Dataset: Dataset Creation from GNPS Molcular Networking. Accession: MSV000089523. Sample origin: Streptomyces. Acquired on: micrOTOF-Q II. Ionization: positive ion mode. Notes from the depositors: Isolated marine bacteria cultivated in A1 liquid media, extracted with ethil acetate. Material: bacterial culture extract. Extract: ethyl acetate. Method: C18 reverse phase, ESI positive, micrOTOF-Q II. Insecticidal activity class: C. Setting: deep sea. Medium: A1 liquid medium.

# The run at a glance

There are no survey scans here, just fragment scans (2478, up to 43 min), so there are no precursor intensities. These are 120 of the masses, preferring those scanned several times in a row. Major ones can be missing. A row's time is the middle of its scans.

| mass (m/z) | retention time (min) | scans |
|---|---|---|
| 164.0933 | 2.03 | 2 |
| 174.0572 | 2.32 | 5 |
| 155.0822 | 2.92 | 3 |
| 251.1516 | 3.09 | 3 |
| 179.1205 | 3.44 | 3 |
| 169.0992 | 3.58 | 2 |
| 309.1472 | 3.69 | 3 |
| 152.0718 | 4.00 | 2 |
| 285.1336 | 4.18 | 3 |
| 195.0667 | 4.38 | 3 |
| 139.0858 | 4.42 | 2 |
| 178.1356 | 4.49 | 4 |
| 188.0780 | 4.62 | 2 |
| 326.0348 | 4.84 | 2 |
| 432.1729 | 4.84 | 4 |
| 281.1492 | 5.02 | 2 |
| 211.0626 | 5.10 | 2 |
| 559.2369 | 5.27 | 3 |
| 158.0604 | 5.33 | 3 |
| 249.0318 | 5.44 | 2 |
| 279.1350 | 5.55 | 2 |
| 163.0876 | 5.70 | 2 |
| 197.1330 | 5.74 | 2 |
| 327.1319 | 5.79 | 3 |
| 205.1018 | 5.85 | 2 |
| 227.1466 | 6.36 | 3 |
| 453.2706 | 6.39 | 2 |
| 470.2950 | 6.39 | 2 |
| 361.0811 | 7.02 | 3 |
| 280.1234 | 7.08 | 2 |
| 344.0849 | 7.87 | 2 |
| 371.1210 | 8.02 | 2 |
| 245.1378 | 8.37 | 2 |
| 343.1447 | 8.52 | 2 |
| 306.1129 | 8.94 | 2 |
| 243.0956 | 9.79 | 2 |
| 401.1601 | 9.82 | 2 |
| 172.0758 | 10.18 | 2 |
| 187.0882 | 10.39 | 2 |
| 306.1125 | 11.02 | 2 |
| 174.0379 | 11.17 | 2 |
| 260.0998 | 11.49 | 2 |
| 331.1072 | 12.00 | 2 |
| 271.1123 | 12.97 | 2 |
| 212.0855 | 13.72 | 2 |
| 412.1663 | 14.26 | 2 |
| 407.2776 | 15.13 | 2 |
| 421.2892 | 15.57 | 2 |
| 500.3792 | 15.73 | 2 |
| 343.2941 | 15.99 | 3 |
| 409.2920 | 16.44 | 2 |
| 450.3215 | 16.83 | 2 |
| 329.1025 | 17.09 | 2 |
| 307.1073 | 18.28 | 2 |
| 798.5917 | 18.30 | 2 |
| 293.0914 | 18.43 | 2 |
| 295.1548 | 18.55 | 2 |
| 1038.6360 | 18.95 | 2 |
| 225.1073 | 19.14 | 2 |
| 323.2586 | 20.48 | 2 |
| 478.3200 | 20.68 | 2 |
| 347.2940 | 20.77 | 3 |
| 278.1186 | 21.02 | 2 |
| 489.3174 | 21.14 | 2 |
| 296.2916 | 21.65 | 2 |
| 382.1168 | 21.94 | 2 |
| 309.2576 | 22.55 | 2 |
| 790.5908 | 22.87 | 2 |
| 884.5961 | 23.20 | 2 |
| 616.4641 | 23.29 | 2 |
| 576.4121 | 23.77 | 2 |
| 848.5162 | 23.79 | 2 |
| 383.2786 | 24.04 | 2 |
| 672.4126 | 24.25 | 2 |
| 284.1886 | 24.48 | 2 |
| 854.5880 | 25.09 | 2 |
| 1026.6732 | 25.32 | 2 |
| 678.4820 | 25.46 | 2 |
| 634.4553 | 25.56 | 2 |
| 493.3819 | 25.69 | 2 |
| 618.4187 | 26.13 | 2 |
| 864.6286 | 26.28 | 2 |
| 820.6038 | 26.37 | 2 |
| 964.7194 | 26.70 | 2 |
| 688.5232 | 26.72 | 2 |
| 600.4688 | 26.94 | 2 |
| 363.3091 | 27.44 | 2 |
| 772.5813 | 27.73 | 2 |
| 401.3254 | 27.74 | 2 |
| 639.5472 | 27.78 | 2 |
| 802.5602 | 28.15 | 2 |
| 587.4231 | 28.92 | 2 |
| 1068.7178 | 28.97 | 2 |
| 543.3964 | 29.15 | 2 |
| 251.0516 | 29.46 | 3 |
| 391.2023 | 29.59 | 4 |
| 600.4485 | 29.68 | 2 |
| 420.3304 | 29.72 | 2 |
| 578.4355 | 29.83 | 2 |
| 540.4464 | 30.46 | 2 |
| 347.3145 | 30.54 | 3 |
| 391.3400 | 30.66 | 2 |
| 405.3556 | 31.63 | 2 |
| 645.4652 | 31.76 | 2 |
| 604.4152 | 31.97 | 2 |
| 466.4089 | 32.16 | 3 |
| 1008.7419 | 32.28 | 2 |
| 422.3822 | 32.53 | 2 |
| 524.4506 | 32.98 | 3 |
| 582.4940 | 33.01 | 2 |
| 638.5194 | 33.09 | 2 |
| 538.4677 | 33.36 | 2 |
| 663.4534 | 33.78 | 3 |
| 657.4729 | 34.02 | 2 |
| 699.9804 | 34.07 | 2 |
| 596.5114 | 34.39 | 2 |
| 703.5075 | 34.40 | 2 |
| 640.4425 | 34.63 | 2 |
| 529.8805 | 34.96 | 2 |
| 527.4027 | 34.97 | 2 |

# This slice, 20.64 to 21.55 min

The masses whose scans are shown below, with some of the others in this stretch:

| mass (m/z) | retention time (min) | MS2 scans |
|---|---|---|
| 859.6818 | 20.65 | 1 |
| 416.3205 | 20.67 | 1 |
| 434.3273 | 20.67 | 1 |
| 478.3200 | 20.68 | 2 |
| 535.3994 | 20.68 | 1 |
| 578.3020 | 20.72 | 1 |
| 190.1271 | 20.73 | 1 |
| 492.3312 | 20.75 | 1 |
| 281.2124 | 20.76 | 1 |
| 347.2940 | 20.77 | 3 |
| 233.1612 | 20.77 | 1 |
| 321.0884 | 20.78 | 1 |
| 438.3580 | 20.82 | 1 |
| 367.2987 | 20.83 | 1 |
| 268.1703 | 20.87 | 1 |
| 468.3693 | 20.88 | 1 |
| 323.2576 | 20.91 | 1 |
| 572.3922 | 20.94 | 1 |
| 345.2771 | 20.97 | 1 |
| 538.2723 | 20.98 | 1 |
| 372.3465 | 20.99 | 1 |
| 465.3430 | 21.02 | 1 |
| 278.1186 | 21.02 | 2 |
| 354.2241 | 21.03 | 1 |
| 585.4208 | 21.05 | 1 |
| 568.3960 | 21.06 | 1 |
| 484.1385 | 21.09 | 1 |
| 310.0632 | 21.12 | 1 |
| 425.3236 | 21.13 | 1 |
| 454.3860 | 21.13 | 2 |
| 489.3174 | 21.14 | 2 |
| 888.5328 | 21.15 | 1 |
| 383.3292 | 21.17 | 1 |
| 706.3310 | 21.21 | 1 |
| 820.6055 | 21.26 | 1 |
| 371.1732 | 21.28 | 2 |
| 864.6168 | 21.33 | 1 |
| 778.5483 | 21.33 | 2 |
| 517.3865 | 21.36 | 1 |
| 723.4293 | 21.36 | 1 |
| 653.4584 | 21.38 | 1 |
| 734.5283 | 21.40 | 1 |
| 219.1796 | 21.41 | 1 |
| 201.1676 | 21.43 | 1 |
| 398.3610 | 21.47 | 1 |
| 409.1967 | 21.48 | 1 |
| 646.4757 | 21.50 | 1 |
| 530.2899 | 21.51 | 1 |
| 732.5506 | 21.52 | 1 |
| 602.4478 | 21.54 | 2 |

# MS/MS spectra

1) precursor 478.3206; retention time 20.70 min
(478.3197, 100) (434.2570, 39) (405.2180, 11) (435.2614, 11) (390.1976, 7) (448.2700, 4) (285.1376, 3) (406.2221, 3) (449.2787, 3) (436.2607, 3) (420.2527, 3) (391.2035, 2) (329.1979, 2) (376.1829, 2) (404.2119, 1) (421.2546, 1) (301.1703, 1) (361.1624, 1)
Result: Tentatively CCN=C1C=CC(=C(c2ccc(N(CC)CC)cc2)c2ccc(N(CC)CC)cc2)c2ccccc21 (C33H39N3, [M+H]+). Class: Benzene and substituted derivatives.
Possible structures (probability):
  CCN=C1C=CC(=C(c2ccc(N(CC)CC)cc2)c2ccc(N(CC)CC)cc2)c2ccccc21 as [M+H]+ 56%
  cascade blue, CCNc1cc(C(=C2C=CC(=[N+](CC)CC)C=C2)c2ccc(N(CC)CC)cc2)cc2ccccc12 as [M]+ 5%
  CCN=C1C=C(c2ccc(N(CC)CC)cc2)C(=Cc2ccc(N(CC)CC)cc2)c2ccccc21 as [M+H]+ 5%
  something else 34%
Assigned peaks:
  478.3197: C33H40N3+ precursor
  448.2700: C31H34N3+ (C2H6 lost)
  434.2570: C30H32N3+ (C3H8 lost)
  329.1979: C23H25N2+
  285.1376: C20H17N2+

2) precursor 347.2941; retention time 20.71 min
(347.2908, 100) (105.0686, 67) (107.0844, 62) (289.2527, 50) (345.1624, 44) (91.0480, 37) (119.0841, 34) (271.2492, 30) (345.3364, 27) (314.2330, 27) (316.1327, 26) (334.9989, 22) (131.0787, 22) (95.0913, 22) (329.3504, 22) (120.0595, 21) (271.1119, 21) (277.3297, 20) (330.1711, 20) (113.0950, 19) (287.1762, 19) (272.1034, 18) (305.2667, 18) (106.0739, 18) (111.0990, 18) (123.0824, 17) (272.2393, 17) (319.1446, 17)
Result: Tentative composition C23H39O2+. Some main peaks are unassigned, so the spectrum may be mixed.

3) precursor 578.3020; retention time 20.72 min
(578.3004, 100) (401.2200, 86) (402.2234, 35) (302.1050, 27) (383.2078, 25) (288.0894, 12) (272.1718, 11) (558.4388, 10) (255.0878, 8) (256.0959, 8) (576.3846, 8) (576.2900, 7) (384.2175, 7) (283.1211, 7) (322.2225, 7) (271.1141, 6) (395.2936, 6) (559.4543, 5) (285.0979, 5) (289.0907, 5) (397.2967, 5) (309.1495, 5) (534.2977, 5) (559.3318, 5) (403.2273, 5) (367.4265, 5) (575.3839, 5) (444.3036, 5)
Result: No annotation.

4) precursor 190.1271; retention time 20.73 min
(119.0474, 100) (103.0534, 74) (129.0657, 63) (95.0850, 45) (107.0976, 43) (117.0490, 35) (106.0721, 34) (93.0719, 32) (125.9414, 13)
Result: Unknown.

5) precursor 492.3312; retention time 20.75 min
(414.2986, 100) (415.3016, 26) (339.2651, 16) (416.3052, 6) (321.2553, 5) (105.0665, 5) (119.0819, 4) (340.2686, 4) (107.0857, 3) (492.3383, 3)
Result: C28H46NO6+; most likely C28H45NO6 as [M+H]+. No structure assigned. Class: Steroids and steroid derivatives.
Possible structures for C28H45NO6 [M+H]+ (probability):
  CC(=O)OC1CCC2(C)C(CCC3C2CC(O)C2(C)C(C(C)CCC(=O)NCC(=O)O)CCC32)C1 (in silico) 9%
  CC(=O)OC1CCC2(C)C(C1)CC(O)C1C2CCC2(C)C(C(C)CCC(=O)NCC(=O)O)CCC12 (in silico) 3%
  something else 88%
Assigned peaks:
  414.2986: C26H40NO3+ (C2H6O3 lost)
  339.2651: C24H35O+

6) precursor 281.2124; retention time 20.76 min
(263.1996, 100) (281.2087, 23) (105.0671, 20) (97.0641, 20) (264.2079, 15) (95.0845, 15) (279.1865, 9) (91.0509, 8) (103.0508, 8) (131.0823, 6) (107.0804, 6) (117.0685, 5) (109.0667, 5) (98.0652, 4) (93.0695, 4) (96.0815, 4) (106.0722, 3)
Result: Tentative composition C17H29O3+.
Possible structures for C17H28O3 [M+H]+ (probability):
  Scopranone A, CC=C(CC)C1=C(CC(CC)CC)C(=O)C(O)(CC)O1 7%
  something else 93%
Assigned peaks:
  281.2087: C17H29O3+ precursor
  264.2079: C17H28O2+•
  263.1996: C17H27O2+ (H2O lost)
  117.0685: C9H9+
  97.0641: C6H9O+
  95.0845: C7H11+

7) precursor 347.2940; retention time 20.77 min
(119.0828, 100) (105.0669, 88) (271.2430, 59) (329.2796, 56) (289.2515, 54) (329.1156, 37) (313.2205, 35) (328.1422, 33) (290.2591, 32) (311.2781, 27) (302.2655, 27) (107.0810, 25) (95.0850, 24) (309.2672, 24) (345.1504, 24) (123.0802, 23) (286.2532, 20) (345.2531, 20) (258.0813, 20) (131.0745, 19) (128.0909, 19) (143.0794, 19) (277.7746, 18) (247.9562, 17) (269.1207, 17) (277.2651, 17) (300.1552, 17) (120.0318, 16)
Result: Tentative composition C23H39O2+. Some main peaks are unassigned, so the spectrum may be mixed.

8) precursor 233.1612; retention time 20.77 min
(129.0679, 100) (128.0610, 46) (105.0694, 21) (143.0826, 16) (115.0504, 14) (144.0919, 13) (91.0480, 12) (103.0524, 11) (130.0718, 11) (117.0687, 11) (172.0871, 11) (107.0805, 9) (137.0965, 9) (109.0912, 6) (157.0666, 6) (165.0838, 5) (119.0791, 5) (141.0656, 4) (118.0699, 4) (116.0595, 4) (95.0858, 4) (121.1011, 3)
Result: Fragments with one fitting formula: 137.0965 C9H13O+, 107.0805 C3H11N2O2+.

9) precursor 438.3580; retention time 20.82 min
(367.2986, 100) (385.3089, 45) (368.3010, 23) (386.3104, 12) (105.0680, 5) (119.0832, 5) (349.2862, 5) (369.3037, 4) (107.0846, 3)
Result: C26H48NO4+; most likely C26H44O4 as [M+NH4]+. No structure assigned. Class: Steroids and steroid derivatives.
Possible structures for C26H44O4 [M+NH4]+ (probability):
  CCC(=O)CCC(C)C1CCC2C3C(O)CC4CC(O)CCC4(C)C3CC(O)C12C 18%
  CC(CCCC(C)(C)O)C1CCC2C(=CC=C3CC(O)C(O)C(O)C3)CCCC21C 3%
  something else 79%
Assigned peaks:
  385.3089: C26H41O2+ (2 H2O + NH3 lost)
  367.2986: C26H39O+
  349.2862: C26H37+

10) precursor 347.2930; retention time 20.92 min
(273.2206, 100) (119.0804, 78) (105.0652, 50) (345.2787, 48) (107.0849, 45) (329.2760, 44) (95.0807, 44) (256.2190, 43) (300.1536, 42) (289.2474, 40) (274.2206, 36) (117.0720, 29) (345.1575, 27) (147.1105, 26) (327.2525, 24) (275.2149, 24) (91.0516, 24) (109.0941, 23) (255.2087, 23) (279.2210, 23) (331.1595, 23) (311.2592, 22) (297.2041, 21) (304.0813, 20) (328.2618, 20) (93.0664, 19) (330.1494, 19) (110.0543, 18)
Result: Fragments with one fitting formula: 119.0804 C4H11N2O2+, 107.0849 C8H11+.

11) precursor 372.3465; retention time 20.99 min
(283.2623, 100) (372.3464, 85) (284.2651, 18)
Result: The ion is C22H46NO3+.
Assigned peaks:
  372.3464: C22H46NO3+ precursor
  283.2623: C18H35O2+ (C4H11NO lost)

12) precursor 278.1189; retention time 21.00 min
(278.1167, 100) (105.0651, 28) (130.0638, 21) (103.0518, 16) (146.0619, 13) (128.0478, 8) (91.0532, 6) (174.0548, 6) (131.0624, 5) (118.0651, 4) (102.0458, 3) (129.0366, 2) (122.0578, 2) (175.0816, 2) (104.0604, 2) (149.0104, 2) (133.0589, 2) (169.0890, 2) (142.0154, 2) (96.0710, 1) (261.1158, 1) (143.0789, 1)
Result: Fragments with one fitting formula: 118.0651 C8H8N+.

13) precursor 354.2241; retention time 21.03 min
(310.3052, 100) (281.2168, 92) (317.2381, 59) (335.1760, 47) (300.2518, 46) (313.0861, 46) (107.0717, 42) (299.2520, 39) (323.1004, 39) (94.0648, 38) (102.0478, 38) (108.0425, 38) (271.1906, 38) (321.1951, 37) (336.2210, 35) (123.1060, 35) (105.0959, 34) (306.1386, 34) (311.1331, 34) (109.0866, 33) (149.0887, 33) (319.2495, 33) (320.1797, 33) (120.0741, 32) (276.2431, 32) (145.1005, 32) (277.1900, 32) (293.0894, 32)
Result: Fragments with one fitting formula: 145.1005 C11H13+, 94.0648 C6H8N+.

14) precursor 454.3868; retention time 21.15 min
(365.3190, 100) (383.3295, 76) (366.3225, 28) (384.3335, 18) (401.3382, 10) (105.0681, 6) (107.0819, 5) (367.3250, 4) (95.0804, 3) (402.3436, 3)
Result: Formula candidates: C27H52NO4+ 0.30.

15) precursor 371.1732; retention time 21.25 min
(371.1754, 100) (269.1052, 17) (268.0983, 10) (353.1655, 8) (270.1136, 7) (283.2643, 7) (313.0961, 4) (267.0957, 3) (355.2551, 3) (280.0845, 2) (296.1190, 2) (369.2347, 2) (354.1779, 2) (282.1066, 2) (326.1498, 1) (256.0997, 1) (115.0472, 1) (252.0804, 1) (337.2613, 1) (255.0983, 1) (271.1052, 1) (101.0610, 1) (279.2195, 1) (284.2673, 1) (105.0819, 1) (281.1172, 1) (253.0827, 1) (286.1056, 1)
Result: Formula candidates: C24H23N2O2+ 0.20.

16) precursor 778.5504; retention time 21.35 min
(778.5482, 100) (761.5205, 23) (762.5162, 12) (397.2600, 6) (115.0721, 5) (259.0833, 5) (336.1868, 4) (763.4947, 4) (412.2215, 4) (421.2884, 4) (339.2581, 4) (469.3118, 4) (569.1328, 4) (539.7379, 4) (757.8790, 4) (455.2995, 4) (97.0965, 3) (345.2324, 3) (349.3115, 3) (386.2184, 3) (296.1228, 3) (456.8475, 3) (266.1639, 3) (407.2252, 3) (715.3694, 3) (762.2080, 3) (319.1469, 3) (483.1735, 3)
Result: Mass differences fit NH3 to 761.5205.

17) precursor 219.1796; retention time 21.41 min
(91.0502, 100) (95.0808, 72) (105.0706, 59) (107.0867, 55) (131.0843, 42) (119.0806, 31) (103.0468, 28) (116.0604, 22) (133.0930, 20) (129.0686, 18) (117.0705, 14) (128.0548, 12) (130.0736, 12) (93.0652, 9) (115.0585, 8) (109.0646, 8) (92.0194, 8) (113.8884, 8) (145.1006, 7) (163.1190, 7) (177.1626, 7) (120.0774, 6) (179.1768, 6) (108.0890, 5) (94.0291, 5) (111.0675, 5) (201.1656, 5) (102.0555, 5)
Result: Fragments with one fitting formula: 119.0806 C4H11N2O2+.

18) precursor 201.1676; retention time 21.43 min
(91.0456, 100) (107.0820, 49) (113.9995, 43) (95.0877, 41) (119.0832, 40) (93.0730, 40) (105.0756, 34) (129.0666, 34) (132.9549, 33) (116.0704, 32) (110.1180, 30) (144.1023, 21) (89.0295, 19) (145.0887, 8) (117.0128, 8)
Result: Not annotated.

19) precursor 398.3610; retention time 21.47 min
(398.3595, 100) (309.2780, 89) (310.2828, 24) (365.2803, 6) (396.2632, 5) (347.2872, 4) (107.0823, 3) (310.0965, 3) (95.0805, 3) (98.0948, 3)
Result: Formula candidates: C24H48NO3+ 0.49.

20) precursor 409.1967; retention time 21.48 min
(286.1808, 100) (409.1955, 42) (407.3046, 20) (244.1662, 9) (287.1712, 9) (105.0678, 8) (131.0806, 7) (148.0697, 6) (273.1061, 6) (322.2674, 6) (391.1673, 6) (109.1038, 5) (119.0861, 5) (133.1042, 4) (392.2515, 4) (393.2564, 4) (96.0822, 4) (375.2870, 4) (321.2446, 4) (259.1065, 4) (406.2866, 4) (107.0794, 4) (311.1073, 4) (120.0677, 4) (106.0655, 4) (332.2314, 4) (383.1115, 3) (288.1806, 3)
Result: Fragments with one fitting formula: 131.0806 C5H11N2O2+. Formula candidates: C19H26N6NaO3+ 0.26.

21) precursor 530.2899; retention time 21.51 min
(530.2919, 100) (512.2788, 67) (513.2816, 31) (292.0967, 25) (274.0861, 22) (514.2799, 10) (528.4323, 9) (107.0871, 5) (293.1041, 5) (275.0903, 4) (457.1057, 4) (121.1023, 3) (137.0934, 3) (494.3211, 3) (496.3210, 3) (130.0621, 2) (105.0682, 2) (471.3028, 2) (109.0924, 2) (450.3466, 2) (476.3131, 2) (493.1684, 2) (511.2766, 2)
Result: Mass differences fit H2O to 512.2788.

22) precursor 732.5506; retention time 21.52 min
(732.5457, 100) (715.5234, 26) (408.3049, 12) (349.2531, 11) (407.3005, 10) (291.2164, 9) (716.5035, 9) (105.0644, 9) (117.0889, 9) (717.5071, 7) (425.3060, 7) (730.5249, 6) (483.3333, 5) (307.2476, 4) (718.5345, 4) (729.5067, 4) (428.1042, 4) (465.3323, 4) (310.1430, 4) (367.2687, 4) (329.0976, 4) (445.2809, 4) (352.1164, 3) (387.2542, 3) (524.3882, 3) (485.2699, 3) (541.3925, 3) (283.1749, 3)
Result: Mass differences fit NH3 to 715.5234. Fragments with one fitting formula: 105.0644 C3H9N2O2+. Formula candidates: C42H74N3O7+ 0.34.

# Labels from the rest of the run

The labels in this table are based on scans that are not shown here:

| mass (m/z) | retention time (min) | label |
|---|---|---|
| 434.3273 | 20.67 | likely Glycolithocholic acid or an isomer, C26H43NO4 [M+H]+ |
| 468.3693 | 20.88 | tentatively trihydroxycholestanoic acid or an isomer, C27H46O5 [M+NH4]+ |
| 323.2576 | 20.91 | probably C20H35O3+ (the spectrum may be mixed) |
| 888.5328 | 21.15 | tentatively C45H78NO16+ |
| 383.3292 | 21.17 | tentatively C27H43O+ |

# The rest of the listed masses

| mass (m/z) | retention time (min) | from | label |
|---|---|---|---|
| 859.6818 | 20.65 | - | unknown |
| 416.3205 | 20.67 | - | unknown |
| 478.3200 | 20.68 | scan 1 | tentatively CCN=C1C=CC(=C(c2ccc(N(CC)CC)cc2)c2ccc(N(CC)CC)cc2)c2ccccc21, C33H39N3 [M+H]+, usually a lab contaminant |
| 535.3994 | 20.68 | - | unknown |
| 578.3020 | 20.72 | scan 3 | unknown |
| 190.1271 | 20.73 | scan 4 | unknown |
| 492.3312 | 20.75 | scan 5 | probably C28H45NO6 [M+H]+ |
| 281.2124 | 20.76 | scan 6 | tentatively C17H29O3+ |
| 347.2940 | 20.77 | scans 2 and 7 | tentatively C23H39O2+ (the spectrum may be mixed) |
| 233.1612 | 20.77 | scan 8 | unknown |
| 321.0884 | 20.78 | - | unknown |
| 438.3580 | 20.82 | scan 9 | probably C26H44O4 [M+NH4]+ |
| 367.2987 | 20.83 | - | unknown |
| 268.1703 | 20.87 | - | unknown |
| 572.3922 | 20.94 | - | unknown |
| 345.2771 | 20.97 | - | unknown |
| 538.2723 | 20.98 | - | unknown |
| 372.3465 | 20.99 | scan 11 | C22H46NO3+ |
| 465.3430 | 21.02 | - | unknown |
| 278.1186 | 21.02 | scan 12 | unknown |
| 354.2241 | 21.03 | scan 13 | unknown |
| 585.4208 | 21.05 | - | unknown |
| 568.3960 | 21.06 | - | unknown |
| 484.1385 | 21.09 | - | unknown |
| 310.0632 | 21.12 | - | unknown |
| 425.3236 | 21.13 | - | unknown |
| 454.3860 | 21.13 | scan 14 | unknown |
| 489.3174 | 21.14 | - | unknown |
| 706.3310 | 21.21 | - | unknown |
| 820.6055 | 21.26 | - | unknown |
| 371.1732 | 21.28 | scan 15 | unknown |
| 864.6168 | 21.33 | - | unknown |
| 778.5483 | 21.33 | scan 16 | unknown |
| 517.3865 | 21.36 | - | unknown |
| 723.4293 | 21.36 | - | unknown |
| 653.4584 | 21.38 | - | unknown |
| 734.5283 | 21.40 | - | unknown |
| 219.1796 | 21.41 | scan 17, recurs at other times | unknown (perhaps background, or a peak's tail) |
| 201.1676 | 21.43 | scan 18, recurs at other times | unknown (perhaps background, or a peak's tail) |
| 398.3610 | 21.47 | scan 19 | unknown |
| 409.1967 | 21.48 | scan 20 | unknown |
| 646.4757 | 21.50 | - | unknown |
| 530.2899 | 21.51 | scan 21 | unknown |
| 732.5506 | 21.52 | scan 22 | unknown |
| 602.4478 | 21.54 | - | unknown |